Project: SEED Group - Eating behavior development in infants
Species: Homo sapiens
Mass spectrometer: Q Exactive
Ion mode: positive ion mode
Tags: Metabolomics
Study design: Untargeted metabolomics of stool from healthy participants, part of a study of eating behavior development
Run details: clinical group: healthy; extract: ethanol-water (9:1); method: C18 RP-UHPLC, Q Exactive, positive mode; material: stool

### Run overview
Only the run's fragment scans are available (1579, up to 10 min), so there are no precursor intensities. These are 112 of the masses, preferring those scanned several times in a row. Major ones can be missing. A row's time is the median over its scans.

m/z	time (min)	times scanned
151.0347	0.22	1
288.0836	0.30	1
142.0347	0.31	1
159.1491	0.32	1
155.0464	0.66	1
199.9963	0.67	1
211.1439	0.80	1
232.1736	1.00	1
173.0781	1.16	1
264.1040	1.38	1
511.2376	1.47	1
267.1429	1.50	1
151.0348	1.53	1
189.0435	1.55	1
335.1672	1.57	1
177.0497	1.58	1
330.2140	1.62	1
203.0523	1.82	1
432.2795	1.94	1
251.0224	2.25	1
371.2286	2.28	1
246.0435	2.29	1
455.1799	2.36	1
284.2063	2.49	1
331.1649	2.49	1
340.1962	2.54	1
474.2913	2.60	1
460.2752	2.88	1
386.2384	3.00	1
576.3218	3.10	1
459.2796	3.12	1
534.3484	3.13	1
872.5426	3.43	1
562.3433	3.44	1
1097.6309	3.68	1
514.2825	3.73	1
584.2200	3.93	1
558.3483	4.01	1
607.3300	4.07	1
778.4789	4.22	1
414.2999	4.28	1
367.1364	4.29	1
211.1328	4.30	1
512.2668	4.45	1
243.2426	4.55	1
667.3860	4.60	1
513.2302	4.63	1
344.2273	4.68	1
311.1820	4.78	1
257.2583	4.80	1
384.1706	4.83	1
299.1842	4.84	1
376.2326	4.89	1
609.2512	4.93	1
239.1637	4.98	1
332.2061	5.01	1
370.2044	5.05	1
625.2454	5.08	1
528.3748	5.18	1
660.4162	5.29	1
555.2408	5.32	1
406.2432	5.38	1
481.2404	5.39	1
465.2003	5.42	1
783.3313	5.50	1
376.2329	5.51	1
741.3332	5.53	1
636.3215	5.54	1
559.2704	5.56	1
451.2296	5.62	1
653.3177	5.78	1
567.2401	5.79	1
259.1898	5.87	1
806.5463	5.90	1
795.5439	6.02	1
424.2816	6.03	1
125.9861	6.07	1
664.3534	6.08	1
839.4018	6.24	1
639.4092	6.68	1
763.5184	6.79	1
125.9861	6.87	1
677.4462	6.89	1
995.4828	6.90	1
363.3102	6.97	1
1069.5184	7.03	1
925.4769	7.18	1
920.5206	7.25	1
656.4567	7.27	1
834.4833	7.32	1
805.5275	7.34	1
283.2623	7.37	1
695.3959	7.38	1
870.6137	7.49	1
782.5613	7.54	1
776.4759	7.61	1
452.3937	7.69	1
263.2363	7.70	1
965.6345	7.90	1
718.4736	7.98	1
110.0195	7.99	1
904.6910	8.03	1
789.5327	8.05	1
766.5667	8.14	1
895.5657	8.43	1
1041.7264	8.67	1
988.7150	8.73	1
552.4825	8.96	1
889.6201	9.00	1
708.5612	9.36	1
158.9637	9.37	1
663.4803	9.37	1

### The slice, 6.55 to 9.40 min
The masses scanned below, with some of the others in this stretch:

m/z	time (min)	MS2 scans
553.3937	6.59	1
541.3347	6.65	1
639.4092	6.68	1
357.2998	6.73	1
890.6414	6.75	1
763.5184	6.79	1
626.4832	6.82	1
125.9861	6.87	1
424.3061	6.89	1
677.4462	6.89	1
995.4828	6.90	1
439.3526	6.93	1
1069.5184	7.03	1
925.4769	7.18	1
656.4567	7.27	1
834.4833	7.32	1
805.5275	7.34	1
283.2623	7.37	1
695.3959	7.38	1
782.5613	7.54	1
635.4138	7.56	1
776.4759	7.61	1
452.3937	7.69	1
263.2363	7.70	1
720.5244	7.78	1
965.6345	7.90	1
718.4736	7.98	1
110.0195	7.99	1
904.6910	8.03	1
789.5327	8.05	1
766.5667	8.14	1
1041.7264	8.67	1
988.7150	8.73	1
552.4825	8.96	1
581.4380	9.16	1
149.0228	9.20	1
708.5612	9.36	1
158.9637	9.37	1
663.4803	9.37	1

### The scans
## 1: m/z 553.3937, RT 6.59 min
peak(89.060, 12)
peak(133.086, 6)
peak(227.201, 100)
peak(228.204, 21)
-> Ion formula probably C28H57O10+. Estimated probability 0.80.
Peak formulas, by exact mass:
- 89.060: C4H9O2+
- 227.201: C14H27O2+

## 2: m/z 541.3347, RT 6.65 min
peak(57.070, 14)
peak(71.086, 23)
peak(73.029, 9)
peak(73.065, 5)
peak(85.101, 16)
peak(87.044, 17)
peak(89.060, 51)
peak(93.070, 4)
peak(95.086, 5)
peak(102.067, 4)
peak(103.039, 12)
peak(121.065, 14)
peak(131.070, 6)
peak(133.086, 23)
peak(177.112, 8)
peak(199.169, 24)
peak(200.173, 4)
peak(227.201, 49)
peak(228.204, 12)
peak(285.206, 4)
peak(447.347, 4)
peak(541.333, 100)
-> Ion formula probably C27H50NaO9+. The call may need more than this one scan. Estimated probability 0.58.
Ranked candidates for C27H50O9 [M+Na]+:
- CCCCCCCCC(CC(=O)O)OC(=O)CC(CCCCCCC)OC1OC(C)C(O)C(O)C1O (in silico) (8%)
- CCCCCCCC(CC(=O)OC)OC(=O)CC(CCCCCCC)OC1OC(C)C(O)C(O)C1O (in silico) (3%)
- other (89%)
Peak formulas, by exact mass:
- 57.070: C4H9+
- 71.086: C5H11+
- 73.029: C3H5O2+
- 73.065: C4H9O+
- 85.101: C6H13+
- 87.044: C4H7O2+
- 89.060: C4H9O2+
- 93.070: C7H9+
- 95.086: C7H11+
- 103.039: C4H7O3+
- 121.065: C8H9O+
- 131.070: C6H11O3+
- 177.112: C8H17O4+
- 199.169: C12H23O2+
- 227.201: C14H27O2+
- 285.206: C16H29O4+
- 541.333: precursor

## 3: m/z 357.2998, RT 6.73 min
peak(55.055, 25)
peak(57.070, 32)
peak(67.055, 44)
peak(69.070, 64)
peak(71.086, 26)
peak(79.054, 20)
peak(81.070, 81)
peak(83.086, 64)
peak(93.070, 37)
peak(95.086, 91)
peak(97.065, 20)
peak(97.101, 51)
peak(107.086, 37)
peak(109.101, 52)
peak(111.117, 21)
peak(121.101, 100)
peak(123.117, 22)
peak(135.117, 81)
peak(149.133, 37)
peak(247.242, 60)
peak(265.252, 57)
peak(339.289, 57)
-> Lipid MG 18:1 (C21H40O4, [M+H]+); chains and positions are not fixed. Estimated probability 0.97.
Peak formulas, by exact mass:
- 55.055: C4H7+
- 57.070: C4H9+
- 67.055: C5H7+
- 69.070: C5H9+
- 71.086: C5H11+
- 79.054: C6H7+
- 81.070: C6H9+
- 83.086: C6H11+
- 93.070: C7H9+
- 95.086: C7H11+
- 97.065: C6H9O+
- 97.101: C7H13+
- 107.086: C8H11+
- 109.101: C8H13+
- 111.117: C8H15+
- 123.117: C9H15+
- 135.117: C10H15+
- 149.133: C11H17+
- 247.242: C18H31+
- 265.252: C18H33O+ (C3H8O3 lost)
- 339.289: C21H39O3+ (H2O lost)

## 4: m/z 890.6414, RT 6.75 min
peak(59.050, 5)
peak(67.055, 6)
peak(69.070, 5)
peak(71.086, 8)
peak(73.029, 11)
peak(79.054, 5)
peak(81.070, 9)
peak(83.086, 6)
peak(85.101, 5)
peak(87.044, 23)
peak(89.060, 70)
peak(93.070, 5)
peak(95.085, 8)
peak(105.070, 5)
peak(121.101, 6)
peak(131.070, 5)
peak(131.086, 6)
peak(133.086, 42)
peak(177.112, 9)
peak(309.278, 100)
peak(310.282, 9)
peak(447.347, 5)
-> Ion formula probably C44H92NO16+. Another ion of the same compound would help confirm this. Estimated probability 0.75.
Peak formulas, by exact mass:
- 59.050: C3H7O+
- 67.055: C5H7+
- 69.070: C5H9+
- 71.086: C5H11+
- 73.029: C3H5O2+
- 79.054: C6H7+
- 81.070: C6H9+
- 83.086: C6H11+
- 85.101: C6H13+
- 87.044: C4H7O2+
- 89.060: C4H9O2+
- 93.070: C7H9+
- 95.085: C7H11+
- 105.070: C8H9+
- 131.070: C6H11O3+
- 131.086: C10H11+
- 177.112: C8H17O4+
- 309.278: C20H37O2+
- 447.347: C28H47O4+

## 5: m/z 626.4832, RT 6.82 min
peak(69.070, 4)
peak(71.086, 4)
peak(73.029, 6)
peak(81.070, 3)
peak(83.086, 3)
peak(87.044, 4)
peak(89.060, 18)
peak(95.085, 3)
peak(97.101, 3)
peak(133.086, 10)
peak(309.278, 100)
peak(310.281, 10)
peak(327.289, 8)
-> C32H68NO10+; most likely C32H64O10 as [M+NH4]+. No structure assigned. Estimated probability 0.96. Class: Fatty Acyls.
Peak formulas, by exact mass:
- 69.070: C5H9+
- 73.029: C3H5O2+
- 89.060: C4H9O2+
- 309.278: C20H37O2+
- 327.289: C20H39O3+

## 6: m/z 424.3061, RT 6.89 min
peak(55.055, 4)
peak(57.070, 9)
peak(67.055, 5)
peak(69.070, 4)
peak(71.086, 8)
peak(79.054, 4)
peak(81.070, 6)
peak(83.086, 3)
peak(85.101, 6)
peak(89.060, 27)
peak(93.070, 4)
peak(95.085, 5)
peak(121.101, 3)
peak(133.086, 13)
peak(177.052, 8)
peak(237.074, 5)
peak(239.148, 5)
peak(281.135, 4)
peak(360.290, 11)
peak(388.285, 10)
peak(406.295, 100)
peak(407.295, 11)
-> Ion formula probably C24H42NO5+. Estimated probability 0.84.
Peak formulas, by exact mass:
- 57.070: C4H9+
- 67.055: C5H7+
- 69.070: C5H9+
- 71.086: C5H11+
- 81.070: C6H9+
- 85.101: C6H13+
- 93.070: C7H9+
- 95.085: C7H11+
- 360.290: C23H38NO2+ (CH2O2 + H2O lost)
- 388.285: C24H38NO3+ (2 H2O lost)
- 406.295: C24H40NO4+ (H2O lost)

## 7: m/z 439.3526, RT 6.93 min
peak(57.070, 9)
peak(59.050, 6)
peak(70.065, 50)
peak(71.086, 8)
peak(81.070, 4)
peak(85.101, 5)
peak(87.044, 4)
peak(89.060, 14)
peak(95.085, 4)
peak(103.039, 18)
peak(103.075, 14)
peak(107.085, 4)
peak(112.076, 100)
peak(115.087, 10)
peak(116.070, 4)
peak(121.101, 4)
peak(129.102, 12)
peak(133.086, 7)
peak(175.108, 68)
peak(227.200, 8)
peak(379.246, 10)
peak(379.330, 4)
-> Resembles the [M+H]+ spectrum of a known compound (CCCCCCCCCCCCCCCC(=O)NCCCC(NC(C)=O)C(=O)O, m/z 413.3374); the precursor differs by +C2H2. 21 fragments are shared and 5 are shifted. So [M+H]+ of C25H46N2O4. Reads as C2H2 more (two carbons and a double bond). The formula is firmer than the structure.
Peak formulas, by exact mass:
- 57.070: C4H9+
- 70.065: C4H8N+
- 71.086: C5H11+
- 81.070: C6H9+
- 95.085: C7H11+
- 107.085: C8H11+
- 112.076: C6H10NO+
- 115.087: C5H11N2O+
- 116.070: C5H10NO2+
- 129.102: C6H13N2O+
- 175.108: C7H15N2O3+

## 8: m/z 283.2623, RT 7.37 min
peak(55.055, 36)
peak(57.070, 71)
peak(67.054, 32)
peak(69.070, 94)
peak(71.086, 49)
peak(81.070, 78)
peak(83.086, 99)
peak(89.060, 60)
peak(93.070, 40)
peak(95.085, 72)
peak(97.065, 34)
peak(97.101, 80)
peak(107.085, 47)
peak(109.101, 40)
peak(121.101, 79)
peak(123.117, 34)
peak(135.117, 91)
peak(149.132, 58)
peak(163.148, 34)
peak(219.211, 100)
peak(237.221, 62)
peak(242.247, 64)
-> Tentative: FA 18:1 (C18H34O2, [M+H]+). Compound class: fatty acid.
Peak formulas, by exact mass:
- 55.055: C4H7+
- 57.070: C4H9+
- 67.054: C5H7+
- 69.070: C5H9+
- 71.086: C5H11+
- 81.070: C6H9+
- 83.086: C6H11+
- 93.070: C7H9+
- 95.085: C7H11+ (C11H24O2 lost)
- 97.065: C6H9O+ (C12H26O lost)
- 97.101: C7H13+ (C11H22O2 lost)
- 107.085: C8H11+
- 109.101: C8H13+ (C10H22O2 lost)
- 123.117: C9H15+ (C9H20O2 lost)
- 135.117: C10H15+
- 149.132: C11H17+
- 219.211: C16H27+

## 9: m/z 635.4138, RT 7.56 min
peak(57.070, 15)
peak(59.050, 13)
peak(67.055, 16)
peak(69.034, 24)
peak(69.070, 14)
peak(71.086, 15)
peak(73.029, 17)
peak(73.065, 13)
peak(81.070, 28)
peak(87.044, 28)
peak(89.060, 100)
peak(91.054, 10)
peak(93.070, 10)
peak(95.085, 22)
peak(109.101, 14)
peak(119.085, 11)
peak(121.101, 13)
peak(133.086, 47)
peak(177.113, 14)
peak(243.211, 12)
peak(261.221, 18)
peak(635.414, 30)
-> Ion formula probably C36H59O9+. Estimated probability 0.67.
Peak formulas, by exact mass:
- 57.070: C4H9+
- 59.050: C3H7O+
- 67.055: C5H7+
- 69.034: C4H5O+
- 69.070: C5H9+
- 71.086: C5H11+
- 73.029: C3H5O2+
- 73.065: C4H9O+
- 81.070: C6H9+
- 87.044: C4H7O2+
- 91.054: C7H7+
- 93.070: C7H9+
- 95.085: C7H11+
- 109.101: C8H13+
- 119.085: C9H11+
- 243.211: C18H27+
- 261.221: C18H29O+
- 635.414: precursor

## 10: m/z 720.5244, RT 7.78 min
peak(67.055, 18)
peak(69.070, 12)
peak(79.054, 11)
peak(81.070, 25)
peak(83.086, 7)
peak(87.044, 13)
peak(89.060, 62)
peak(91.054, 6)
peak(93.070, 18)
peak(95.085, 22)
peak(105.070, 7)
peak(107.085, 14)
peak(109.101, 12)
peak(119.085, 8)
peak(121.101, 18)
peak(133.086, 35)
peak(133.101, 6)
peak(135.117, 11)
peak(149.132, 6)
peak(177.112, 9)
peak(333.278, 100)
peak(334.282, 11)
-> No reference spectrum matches. Ranked ion formulas (unconfirmed): C38H74NO11+, score 0.67. Under C38H74NO11+: assigned product ions: 333.278 C22H37O2+, 149.132 C11H17+, 135.117 C10H15+, 119.085 C9H11+, 109.101 C8H13+, 107.085 C8H11+, 105.070 C8H9+, 95.085 C7H11+, 93.070 C7H9+, 91.054 C7H7+, 87.044 C4H7O2+, 83.086 C6H11+, 81.070 C6H9+, 79.054 C6H7+, 69.070 C5H9+, 67.055 C5H7+.

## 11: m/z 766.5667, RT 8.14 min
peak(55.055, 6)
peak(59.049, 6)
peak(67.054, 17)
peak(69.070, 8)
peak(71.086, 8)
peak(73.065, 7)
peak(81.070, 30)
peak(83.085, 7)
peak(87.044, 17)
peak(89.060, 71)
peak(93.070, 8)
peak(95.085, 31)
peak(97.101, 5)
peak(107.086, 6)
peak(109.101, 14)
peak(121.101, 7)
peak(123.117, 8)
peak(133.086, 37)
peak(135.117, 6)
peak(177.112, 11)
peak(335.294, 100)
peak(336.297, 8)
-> Ion formula probably C38H81NNaO12+. Another ion of the same compound would help confirm this. Estimated probability 0.64.
Peak formulas, by exact mass:
- 55.055: C4H7+
- 59.049: C3H7O+
- 67.054: C5H7+
- 69.070: C5H9+
- 71.086: C5H11+
- 73.065: C4H9O+
- 81.070: C6H9+
- 83.085: C6H11+
- 87.044: C4H7O2+
- 89.060: C4H9O2+
- 93.070: C7H9+
- 95.085: C7H11+
- 97.101: C7H13+
- 107.086: C8H11+
- 109.101: C8H13+
- 123.117: C9H15+
- 135.117: C10H15+
- 177.112: C8H17O4+
- 335.294: C22H39O2+

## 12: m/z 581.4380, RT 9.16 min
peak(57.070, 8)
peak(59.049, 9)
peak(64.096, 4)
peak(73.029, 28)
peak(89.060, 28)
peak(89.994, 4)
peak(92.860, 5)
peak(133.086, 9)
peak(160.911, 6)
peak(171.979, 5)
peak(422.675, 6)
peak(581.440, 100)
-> Ion formula probably C32H62NaO7+. Another ion of the same compound would help confirm this. Estimated probability 0.61.
Peak formulas, by exact mass:
- 57.070: C4H9+
- 59.049: C3H7O+
- 73.029: C3H5O2+
- 581.440: precursor

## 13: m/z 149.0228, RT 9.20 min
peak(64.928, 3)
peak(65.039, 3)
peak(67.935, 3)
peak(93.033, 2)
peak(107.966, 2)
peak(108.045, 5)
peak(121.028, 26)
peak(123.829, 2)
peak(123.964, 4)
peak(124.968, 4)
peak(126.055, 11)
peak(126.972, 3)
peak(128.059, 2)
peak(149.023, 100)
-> Ion formula C8H5O3+; adduct and structure open.

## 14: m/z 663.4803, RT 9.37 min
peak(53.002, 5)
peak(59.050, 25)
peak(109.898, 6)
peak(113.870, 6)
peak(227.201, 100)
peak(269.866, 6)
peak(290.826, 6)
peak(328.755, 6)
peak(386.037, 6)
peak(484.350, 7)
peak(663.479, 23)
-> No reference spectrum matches. Ranked ion formulas (unconfirmed): C39H67O8+, score 0.12. Small ions: 59.050 C3H7O+.

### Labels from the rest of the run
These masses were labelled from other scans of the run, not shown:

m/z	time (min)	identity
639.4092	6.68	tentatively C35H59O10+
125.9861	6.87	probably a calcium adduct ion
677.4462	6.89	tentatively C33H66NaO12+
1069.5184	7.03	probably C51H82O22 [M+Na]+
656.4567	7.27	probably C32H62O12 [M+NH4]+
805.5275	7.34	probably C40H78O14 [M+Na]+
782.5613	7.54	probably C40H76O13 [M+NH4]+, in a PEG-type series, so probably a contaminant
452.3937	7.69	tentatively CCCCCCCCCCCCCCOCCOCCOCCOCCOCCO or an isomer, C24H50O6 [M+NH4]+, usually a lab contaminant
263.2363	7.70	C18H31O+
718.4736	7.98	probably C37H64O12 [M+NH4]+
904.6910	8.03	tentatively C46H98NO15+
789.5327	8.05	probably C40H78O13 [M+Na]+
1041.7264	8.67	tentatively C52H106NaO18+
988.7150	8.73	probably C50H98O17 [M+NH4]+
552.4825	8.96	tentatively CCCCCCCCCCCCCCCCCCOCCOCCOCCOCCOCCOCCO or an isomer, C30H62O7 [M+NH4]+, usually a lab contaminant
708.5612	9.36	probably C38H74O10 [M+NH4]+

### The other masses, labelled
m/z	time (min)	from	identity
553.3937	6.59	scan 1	tentatively C28H57O10+
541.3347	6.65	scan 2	tentatively C27H50NaO9+
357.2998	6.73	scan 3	MG 18:1, C21H40O4 [M+H]+
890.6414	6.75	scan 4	tentatively C44H92NO16+
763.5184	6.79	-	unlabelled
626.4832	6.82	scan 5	probably C32H64O10 [M+NH4]+
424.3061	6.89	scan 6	tentatively C24H42NO5+
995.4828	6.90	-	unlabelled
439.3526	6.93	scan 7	probably C25H46N2O4 [M+H]+
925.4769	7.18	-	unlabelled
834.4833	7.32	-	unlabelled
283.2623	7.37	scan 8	tentatively FA 18:1 or an isomer, C18H34O2 [M+H]+
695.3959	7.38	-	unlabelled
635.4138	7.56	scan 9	tentatively C36H59O9+
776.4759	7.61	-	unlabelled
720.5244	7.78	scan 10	unlabelled
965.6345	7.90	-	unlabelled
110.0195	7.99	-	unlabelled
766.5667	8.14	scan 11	tentatively C38H81NNaO12+
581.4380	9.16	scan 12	tentatively C32H62NaO7+
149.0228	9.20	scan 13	probably C8H5O3+
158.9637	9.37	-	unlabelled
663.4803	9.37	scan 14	unlabelled